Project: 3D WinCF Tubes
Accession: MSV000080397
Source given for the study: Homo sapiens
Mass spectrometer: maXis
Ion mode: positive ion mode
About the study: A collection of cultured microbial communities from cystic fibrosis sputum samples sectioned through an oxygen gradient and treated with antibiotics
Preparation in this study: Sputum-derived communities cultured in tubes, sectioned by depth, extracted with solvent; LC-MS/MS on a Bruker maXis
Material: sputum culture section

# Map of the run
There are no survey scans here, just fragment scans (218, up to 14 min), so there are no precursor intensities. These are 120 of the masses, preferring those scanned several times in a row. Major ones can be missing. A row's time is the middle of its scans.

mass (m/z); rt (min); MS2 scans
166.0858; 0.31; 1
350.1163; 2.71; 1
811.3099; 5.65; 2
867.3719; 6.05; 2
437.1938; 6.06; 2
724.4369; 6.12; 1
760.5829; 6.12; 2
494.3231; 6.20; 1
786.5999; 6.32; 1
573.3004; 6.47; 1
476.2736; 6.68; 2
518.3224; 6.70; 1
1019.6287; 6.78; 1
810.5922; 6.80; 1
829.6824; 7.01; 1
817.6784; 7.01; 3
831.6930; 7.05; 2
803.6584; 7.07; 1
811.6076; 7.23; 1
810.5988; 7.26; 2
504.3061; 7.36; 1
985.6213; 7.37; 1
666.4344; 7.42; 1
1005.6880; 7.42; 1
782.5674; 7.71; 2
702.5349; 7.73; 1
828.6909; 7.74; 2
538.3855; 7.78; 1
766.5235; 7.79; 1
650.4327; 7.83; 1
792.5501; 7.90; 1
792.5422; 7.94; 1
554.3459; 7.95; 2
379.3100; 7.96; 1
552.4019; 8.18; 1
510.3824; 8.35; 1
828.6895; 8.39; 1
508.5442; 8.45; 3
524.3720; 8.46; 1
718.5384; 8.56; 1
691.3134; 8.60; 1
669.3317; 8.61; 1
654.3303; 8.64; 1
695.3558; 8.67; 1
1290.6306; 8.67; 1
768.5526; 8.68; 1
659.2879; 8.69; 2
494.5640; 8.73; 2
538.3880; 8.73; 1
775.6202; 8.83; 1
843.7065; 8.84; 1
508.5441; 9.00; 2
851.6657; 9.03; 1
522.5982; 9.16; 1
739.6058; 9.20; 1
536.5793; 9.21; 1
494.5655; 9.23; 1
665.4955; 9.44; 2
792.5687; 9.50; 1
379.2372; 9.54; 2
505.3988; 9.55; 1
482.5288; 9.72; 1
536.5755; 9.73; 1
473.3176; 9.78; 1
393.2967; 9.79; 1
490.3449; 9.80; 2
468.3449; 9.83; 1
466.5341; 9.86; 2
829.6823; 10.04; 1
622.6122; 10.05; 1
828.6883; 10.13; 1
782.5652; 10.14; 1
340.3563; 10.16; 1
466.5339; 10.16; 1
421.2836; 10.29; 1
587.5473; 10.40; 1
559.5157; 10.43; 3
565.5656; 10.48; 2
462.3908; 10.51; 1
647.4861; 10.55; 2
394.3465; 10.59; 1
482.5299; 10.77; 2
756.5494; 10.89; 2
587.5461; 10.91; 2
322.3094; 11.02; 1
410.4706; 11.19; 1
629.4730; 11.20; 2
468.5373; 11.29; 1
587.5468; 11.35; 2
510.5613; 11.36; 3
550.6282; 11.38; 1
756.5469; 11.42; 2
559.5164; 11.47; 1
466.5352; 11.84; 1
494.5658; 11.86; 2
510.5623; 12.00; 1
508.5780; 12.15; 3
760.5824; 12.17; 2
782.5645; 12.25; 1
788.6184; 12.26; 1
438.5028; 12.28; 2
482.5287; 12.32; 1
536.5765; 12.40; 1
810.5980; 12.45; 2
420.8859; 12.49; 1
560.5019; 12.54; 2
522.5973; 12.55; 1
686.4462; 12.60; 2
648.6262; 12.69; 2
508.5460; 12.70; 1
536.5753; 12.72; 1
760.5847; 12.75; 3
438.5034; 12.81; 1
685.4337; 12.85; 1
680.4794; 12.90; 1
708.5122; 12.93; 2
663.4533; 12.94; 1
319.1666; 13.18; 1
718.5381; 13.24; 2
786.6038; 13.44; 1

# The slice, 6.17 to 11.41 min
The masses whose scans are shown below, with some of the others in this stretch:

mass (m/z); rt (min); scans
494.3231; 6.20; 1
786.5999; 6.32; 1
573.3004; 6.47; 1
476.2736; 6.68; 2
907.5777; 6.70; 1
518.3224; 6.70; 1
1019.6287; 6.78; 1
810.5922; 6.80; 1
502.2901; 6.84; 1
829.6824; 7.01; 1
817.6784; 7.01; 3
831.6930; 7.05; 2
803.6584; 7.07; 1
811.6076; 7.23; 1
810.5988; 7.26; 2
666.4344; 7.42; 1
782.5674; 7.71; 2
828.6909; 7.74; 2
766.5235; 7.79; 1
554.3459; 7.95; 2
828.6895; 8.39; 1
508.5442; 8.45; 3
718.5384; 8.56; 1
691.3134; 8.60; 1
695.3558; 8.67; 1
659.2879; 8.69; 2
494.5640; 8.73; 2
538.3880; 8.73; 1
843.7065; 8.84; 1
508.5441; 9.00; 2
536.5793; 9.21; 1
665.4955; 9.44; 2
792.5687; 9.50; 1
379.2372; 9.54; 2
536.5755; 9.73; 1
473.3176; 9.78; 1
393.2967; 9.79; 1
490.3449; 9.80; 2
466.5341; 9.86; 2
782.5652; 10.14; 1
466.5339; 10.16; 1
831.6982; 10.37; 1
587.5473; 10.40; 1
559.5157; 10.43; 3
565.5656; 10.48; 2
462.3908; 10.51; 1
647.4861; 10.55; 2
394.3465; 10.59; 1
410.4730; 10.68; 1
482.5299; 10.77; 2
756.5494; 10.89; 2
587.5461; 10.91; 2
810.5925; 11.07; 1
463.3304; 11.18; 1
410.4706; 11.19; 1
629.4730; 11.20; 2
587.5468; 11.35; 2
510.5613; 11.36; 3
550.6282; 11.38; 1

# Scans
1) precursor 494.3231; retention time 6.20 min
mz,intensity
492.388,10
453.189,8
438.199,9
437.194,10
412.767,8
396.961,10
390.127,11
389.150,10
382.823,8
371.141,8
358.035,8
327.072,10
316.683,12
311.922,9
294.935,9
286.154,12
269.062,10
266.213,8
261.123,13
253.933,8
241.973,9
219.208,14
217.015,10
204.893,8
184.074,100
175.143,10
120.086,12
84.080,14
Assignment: Tentative composition C24H49NO7P+.
Assigned peaks:
  m/z 261.123 C12H22O4P+
  m/z 219.208 C16H27+
  m/z 84.080 C5H10N+

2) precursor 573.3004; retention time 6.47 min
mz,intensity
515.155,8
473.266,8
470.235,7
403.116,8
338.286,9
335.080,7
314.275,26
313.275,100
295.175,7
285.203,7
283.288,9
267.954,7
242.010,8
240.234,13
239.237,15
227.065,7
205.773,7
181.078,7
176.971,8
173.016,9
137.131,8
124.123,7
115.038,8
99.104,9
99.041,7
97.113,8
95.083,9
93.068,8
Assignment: Tentatively the lipid LPI 16:0 (C25H49O12P, [M+H]+).
Assigned peaks:
  m/z 473.266 C24H42O7P+
  m/z 313.275 C19H37O3+
  m/z 295.175 C13H27O7+
  m/z 285.203 C16H29O4+
  m/z 239.237 C16H31O+
  m/z 137.131 C10H17+
  m/z 115.038 C5H7O3+

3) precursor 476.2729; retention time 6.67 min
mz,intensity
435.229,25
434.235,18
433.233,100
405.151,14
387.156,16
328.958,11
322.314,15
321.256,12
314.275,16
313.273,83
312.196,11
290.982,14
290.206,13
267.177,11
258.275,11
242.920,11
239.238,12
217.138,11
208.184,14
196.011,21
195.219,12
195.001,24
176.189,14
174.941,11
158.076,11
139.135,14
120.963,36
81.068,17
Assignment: Tentatively the lipid LPE 16:0 (C21H44NO7P, [M+Na]+).
Assigned peaks:
  m/z 433.233 C19H39NaO7P+ loss of C2H5N
  m/z 321.256 C17H38O3P+
  m/z 313.273 C19H37O3+
  m/z 239.238 C16H31O+
  m/z 195.001 C3H9NaO6P+

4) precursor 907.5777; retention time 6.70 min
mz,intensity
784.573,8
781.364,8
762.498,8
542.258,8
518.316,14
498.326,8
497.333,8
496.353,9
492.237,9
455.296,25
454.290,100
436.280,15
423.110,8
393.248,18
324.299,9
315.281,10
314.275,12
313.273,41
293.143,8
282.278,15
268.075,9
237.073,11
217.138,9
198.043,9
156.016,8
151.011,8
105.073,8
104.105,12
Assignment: Comes out with scan 3, and together they fit one molecule, C21H44NO7P, as [M+Na]+ there and [2M+H]+ here. So this ion is probably C42H89N2O14P2+.
Assigned peaks:
  m/z 282.278 C18H36NO+
  m/z 268.075 C19H10NO+
  m/z 237.073 C7H13N2O7+
  m/z 198.043 C5H14NO3P2+

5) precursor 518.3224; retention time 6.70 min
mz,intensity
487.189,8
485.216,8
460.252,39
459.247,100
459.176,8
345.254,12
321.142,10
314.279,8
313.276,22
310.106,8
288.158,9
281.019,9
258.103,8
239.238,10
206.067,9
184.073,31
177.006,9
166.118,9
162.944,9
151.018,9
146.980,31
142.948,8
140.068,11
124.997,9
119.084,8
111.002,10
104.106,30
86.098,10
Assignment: Likely the lipid LPC 16:0 (C24H50NO7P, [M+Na]+).
Assigned peaks:
  m/z 459.247 C21H41NaO7P+ loss of C3H9N
  m/z 321.142 C12H27NaO6P+
  m/z 288.158 C10H27NO6P+
  m/z 166.118 C8H17NNaO+
  m/z 146.980 C2H5NaO4P+
  m/z 140.068 C5H11NNaO2+
  m/z 104.106 C5H14NO+

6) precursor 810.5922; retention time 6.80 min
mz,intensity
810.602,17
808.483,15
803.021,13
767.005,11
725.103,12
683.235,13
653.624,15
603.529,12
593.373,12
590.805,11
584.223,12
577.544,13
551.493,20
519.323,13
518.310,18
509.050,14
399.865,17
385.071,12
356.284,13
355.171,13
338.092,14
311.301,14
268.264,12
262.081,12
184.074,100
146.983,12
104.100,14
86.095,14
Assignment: Tentative composition C46H85NO8P+. This scan alone may not settle the call.

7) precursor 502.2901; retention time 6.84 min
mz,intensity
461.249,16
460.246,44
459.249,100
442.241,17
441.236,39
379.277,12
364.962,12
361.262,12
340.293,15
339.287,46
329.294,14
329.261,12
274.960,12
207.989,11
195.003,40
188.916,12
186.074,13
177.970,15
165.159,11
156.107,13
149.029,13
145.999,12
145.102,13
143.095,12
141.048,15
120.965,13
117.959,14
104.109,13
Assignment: Ion C23H46NNaO7P+, likely [M+Na]+ of C23H46NO7P; structure open. Likely class: Glycerophospholipids.
Assigned peaks:
  m/z 459.249 C21H41NaO7P+ loss of C2H5N
  m/z 441.236 C21H39NaO6P+ loss of C2H7NO
  m/z 379.277 C21H40NaO4+
  m/z 145.999 C4H5NO3P+

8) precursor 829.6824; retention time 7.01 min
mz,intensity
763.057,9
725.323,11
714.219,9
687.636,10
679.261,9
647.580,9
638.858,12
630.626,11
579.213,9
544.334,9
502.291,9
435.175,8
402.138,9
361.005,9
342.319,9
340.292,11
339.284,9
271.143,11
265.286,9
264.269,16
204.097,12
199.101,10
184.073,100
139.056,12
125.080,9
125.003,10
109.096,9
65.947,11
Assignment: Tentative composition C47H94N2O7P+.
Assigned peaks:
  m/z 265.286 C19H37+
  m/z 264.269 C18H34N+

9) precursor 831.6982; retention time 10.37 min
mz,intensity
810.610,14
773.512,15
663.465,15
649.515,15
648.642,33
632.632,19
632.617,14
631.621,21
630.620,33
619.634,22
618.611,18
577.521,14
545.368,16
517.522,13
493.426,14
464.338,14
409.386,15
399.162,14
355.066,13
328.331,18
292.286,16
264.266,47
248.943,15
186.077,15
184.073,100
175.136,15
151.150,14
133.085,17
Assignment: Tentative composition C47H96N2O7P+.
Assigned peaks:
  m/z 649.515 C36H74O7P+
  m/z 648.642 C46H82N+
  m/z 632.632 C42H82NO2+
  m/z 577.521 C37H69O4+
  m/z 493.426 C31H57O4+
  m/z 264.266 C18H34N+

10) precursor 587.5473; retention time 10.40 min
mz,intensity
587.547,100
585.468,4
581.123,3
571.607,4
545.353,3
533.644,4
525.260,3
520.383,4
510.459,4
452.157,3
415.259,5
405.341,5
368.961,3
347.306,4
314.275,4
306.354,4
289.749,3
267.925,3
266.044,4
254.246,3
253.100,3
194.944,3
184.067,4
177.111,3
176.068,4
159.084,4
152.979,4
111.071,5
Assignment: Tentative composition C36H72N2NaO2+. This ion alone may not settle the call.

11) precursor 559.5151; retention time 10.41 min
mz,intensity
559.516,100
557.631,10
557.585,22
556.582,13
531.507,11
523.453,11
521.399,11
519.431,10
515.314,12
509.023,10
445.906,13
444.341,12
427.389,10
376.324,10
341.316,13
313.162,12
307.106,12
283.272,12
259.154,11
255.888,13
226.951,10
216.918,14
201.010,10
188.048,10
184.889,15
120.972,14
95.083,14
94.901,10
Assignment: Tentative composition C34H68N2NaO2+. This ion alone may not settle the call.

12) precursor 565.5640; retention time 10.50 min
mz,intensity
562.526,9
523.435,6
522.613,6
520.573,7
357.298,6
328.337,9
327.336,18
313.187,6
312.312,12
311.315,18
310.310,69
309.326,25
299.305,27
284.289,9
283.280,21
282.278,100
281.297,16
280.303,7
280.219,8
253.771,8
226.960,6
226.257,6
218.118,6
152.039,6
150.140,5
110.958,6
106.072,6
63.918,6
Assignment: [M+H]+ of C36H72N2O2; a weak lead is N-[2-(hexadecanoylamino)ethyl]octadecanamide, CCCCCCCCCCCCCCCCCC(=O)NCCNC(=O)CCCCCCCCCCCCCCC or something close to it.
Assigned peaks:
  m/z 327.336 C20H43N2O+
  m/z 310.310 C20H40NO+
  m/z 309.326 C20H41N2+
  m/z 299.305 C18H39N2O+
  m/z 282.278 C18H36NO+

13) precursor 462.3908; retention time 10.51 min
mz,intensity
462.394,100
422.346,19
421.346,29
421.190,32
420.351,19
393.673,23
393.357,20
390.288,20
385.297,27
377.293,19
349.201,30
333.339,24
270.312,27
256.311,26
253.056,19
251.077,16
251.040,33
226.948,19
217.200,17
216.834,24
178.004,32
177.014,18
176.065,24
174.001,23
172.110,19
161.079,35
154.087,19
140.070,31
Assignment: Composition C27H53NNaO3+; not identified further. This ion alone may not settle the call. Much of the strong signal is not assigned to this ion.

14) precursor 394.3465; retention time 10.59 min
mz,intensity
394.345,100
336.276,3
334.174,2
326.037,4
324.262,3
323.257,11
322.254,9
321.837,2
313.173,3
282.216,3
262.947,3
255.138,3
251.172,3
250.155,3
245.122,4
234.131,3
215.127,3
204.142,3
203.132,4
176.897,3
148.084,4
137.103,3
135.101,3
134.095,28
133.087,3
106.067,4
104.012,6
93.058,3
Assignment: [M+H]+ of C28H43N; a weak lead is DODPA, CC(C)(C)CC(C)(C)c1ccc(Nc2ccc(C(C)(C)CC(C)(C)C)cc2)cc1 or something close to it.

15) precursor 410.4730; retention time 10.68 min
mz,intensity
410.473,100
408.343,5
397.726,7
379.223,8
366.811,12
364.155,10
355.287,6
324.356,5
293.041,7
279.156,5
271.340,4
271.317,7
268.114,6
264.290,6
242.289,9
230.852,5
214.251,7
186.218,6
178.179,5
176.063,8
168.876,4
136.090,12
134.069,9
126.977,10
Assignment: Tentative composition C28H60N+. This scan alone may not settle the call.

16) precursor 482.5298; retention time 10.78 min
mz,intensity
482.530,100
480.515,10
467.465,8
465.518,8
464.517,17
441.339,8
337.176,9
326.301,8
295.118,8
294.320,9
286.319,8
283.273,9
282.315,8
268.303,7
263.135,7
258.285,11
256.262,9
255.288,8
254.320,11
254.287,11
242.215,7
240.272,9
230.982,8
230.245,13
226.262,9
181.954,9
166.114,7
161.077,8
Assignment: Composition C32H68NO+; not identified further. This scan alone may not settle the call.

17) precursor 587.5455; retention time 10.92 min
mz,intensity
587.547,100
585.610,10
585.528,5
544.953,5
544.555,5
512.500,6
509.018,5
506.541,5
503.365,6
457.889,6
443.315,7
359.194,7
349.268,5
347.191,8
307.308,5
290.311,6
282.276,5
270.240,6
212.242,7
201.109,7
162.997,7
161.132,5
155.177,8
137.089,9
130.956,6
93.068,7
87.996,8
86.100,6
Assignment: Tentative composition C36H72N2NaO2+. This ion alone may not settle the call.

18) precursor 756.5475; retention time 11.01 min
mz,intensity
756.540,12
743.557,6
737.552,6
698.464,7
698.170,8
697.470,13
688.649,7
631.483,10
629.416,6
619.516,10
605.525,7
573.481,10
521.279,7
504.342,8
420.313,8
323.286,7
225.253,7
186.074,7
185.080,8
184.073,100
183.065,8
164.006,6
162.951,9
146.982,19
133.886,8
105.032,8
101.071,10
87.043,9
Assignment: Tentatively the lipid PC 34:3 (C42H78NO8P, [M+H]+). This scan alone may not settle the call.
Assigned peaks:
  m/z 631.483 C39H68O4P+
  m/z 629.416 C34H62O8P+
  m/z 605.525 C35H74O5P+
  m/z 504.342 C26H51NO6P+
  m/z 185.080 C9H13O4+
  m/z 183.065 C9H11O4+
  m/z 105.032 C7H5O+
  m/z 87.043 C4H7O2+

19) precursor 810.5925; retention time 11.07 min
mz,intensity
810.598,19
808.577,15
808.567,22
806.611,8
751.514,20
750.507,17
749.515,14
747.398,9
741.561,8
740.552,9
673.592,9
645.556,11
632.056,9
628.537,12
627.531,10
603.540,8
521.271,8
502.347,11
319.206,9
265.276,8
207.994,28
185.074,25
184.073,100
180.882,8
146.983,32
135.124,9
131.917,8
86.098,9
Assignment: Likely the lipid PC 38:4 (C46H84NO8P, [M+H]+). This scan alone may not settle the call.
Assigned peaks:
  m/z 810.598 C46H85NO8P+ precursor
  m/z 740.552 C42H79NO7P+ loss of C4H6O
  m/z 628.537 C37H75NO4P+
  m/z 627.531 C41H71O4+
  m/z 319.206 C23H27O+
  m/z 146.983 C4H4O4P+

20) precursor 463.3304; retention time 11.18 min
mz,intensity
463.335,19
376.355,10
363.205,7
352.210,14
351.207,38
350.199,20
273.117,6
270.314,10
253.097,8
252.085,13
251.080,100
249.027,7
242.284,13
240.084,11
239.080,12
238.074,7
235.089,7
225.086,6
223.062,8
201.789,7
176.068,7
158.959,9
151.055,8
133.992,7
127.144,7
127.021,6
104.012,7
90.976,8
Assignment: Tentative composition C30H43N2O2+.
Assigned peaks:
  m/z 463.335 C30H43N2O2+ precursor
  m/z 363.205 C23H27N2O2+
  m/z 351.207 C22H27N2O2+
  m/z 253.097 C15H13N2O2+
  m/z 251.080 C15H11N2O2+
  m/z 242.284 C16H36N+
  m/z 239.080 C14H11N2O2+
  m/z 151.055 C12H7+

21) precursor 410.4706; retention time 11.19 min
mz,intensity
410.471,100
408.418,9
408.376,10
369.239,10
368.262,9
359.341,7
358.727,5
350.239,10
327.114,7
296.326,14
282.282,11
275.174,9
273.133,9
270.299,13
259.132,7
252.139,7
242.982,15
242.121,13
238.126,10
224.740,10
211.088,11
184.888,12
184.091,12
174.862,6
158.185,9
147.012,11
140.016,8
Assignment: Tentative composition C28H60N+. This scan alone may not settle the call. Much of the strong signal is not assigned to this ion.

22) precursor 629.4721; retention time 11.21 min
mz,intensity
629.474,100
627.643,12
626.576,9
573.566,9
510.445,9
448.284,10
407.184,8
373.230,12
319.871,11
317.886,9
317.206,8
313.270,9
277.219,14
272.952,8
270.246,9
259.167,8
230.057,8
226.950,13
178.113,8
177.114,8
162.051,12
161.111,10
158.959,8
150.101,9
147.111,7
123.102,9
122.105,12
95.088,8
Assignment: Tentative composition C37H66NaO6+. This ion alone may not settle the call.

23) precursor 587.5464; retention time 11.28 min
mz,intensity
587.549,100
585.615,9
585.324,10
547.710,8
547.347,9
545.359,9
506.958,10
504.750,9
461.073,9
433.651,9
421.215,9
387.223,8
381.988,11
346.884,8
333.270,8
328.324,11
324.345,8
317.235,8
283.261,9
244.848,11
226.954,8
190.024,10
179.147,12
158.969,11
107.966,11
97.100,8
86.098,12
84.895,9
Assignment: Tentative composition C36H72N2NaO2+. This ion alone may not settle the call.

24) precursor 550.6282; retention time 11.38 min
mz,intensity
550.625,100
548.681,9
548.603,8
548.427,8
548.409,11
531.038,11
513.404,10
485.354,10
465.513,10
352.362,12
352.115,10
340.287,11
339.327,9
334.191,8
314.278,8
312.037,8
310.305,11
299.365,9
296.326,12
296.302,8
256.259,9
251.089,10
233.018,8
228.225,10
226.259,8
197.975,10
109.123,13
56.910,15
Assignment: Tentative composition C38H80N+. Much of the strong signal is not assigned to this ion.

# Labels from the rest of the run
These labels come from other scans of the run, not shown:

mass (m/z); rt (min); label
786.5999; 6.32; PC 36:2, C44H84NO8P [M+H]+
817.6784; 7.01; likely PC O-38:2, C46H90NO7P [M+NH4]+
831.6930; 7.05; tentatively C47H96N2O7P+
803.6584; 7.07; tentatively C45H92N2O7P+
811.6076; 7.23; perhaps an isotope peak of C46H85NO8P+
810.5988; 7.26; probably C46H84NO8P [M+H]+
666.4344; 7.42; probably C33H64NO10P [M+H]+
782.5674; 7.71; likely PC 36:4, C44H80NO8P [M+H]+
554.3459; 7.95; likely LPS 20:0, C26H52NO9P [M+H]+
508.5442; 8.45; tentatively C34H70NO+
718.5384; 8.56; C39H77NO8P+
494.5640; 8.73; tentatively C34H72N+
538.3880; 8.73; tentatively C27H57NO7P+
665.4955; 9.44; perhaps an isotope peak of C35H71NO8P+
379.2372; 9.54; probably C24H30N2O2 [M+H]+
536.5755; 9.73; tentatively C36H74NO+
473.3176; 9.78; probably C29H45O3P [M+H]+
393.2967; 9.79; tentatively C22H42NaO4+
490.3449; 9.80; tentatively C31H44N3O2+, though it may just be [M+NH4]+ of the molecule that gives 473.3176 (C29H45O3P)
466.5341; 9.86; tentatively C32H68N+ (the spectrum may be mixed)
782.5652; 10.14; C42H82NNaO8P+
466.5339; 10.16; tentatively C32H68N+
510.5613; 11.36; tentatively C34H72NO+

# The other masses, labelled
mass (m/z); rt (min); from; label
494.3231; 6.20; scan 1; tentatively C24H49NO7P+
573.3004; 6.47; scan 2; tentatively LPI 16:0, C25H49O12P [M+H]+
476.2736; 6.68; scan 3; tentatively LPE 16:0, C21H44NO7P [M+Na]+
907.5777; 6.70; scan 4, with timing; probably [2M+H]+ of the molecule that gives 476.2736 (tentatively LPE 16:0)
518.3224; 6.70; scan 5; likely LPC 16:0, C24H50NO7P [M+Na]+
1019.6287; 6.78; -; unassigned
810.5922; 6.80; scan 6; tentatively C46H85NO8P+
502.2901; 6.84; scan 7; probably C23H46NO7P [M+Na]+
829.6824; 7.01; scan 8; tentatively C47H94N2O7P+
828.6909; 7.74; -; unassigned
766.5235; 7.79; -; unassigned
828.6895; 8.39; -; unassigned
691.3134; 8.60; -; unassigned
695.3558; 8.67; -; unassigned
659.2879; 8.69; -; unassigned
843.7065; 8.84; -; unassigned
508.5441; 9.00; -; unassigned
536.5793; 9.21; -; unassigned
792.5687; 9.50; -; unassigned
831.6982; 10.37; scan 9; tentatively C47H96N2O7P+
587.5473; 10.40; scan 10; tentatively C36H72N2NaO2+
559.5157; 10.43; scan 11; tentatively C34H68N2NaO2+
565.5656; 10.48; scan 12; tentatively N-[2-(hexadecanoylamino)ethyl]octadecanamide or an isomer, C36H72N2O2 [M+H]+, usually a lab contaminant
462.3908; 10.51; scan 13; probably C27H53NNaO3+ (the spectrum may be mixed)
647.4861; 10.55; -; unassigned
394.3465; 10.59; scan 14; tentatively DODPA or an isomer, C28H43N [M+H]+, usually a lab contaminant
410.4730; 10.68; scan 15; tentatively C28H60N+
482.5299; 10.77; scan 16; probably C32H68NO+
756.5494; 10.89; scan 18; tentatively PC 34:3, C42H78NO8P [M+H]+
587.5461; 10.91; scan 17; tentatively C36H72N2NaO2+
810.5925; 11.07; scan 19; likely PC 38:4, C46H84NO8P [M+H]+
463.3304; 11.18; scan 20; tentatively C30H43N2O2+
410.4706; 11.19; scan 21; tentatively C28H60N+ (the spectrum may be mixed)
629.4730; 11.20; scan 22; tentatively C37H66NaO6+
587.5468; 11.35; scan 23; tentatively C36H72N2NaO2+
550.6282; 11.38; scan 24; tentatively C38H80N+ (the spectrum may be mixed)

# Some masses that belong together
- At 6.68 min, 2 masses probably come from one molecule, tentatively LPE 16:0 (C21H44NO7P): 476.2736 [M+Na]+ and 907.5777 [2M+H]+.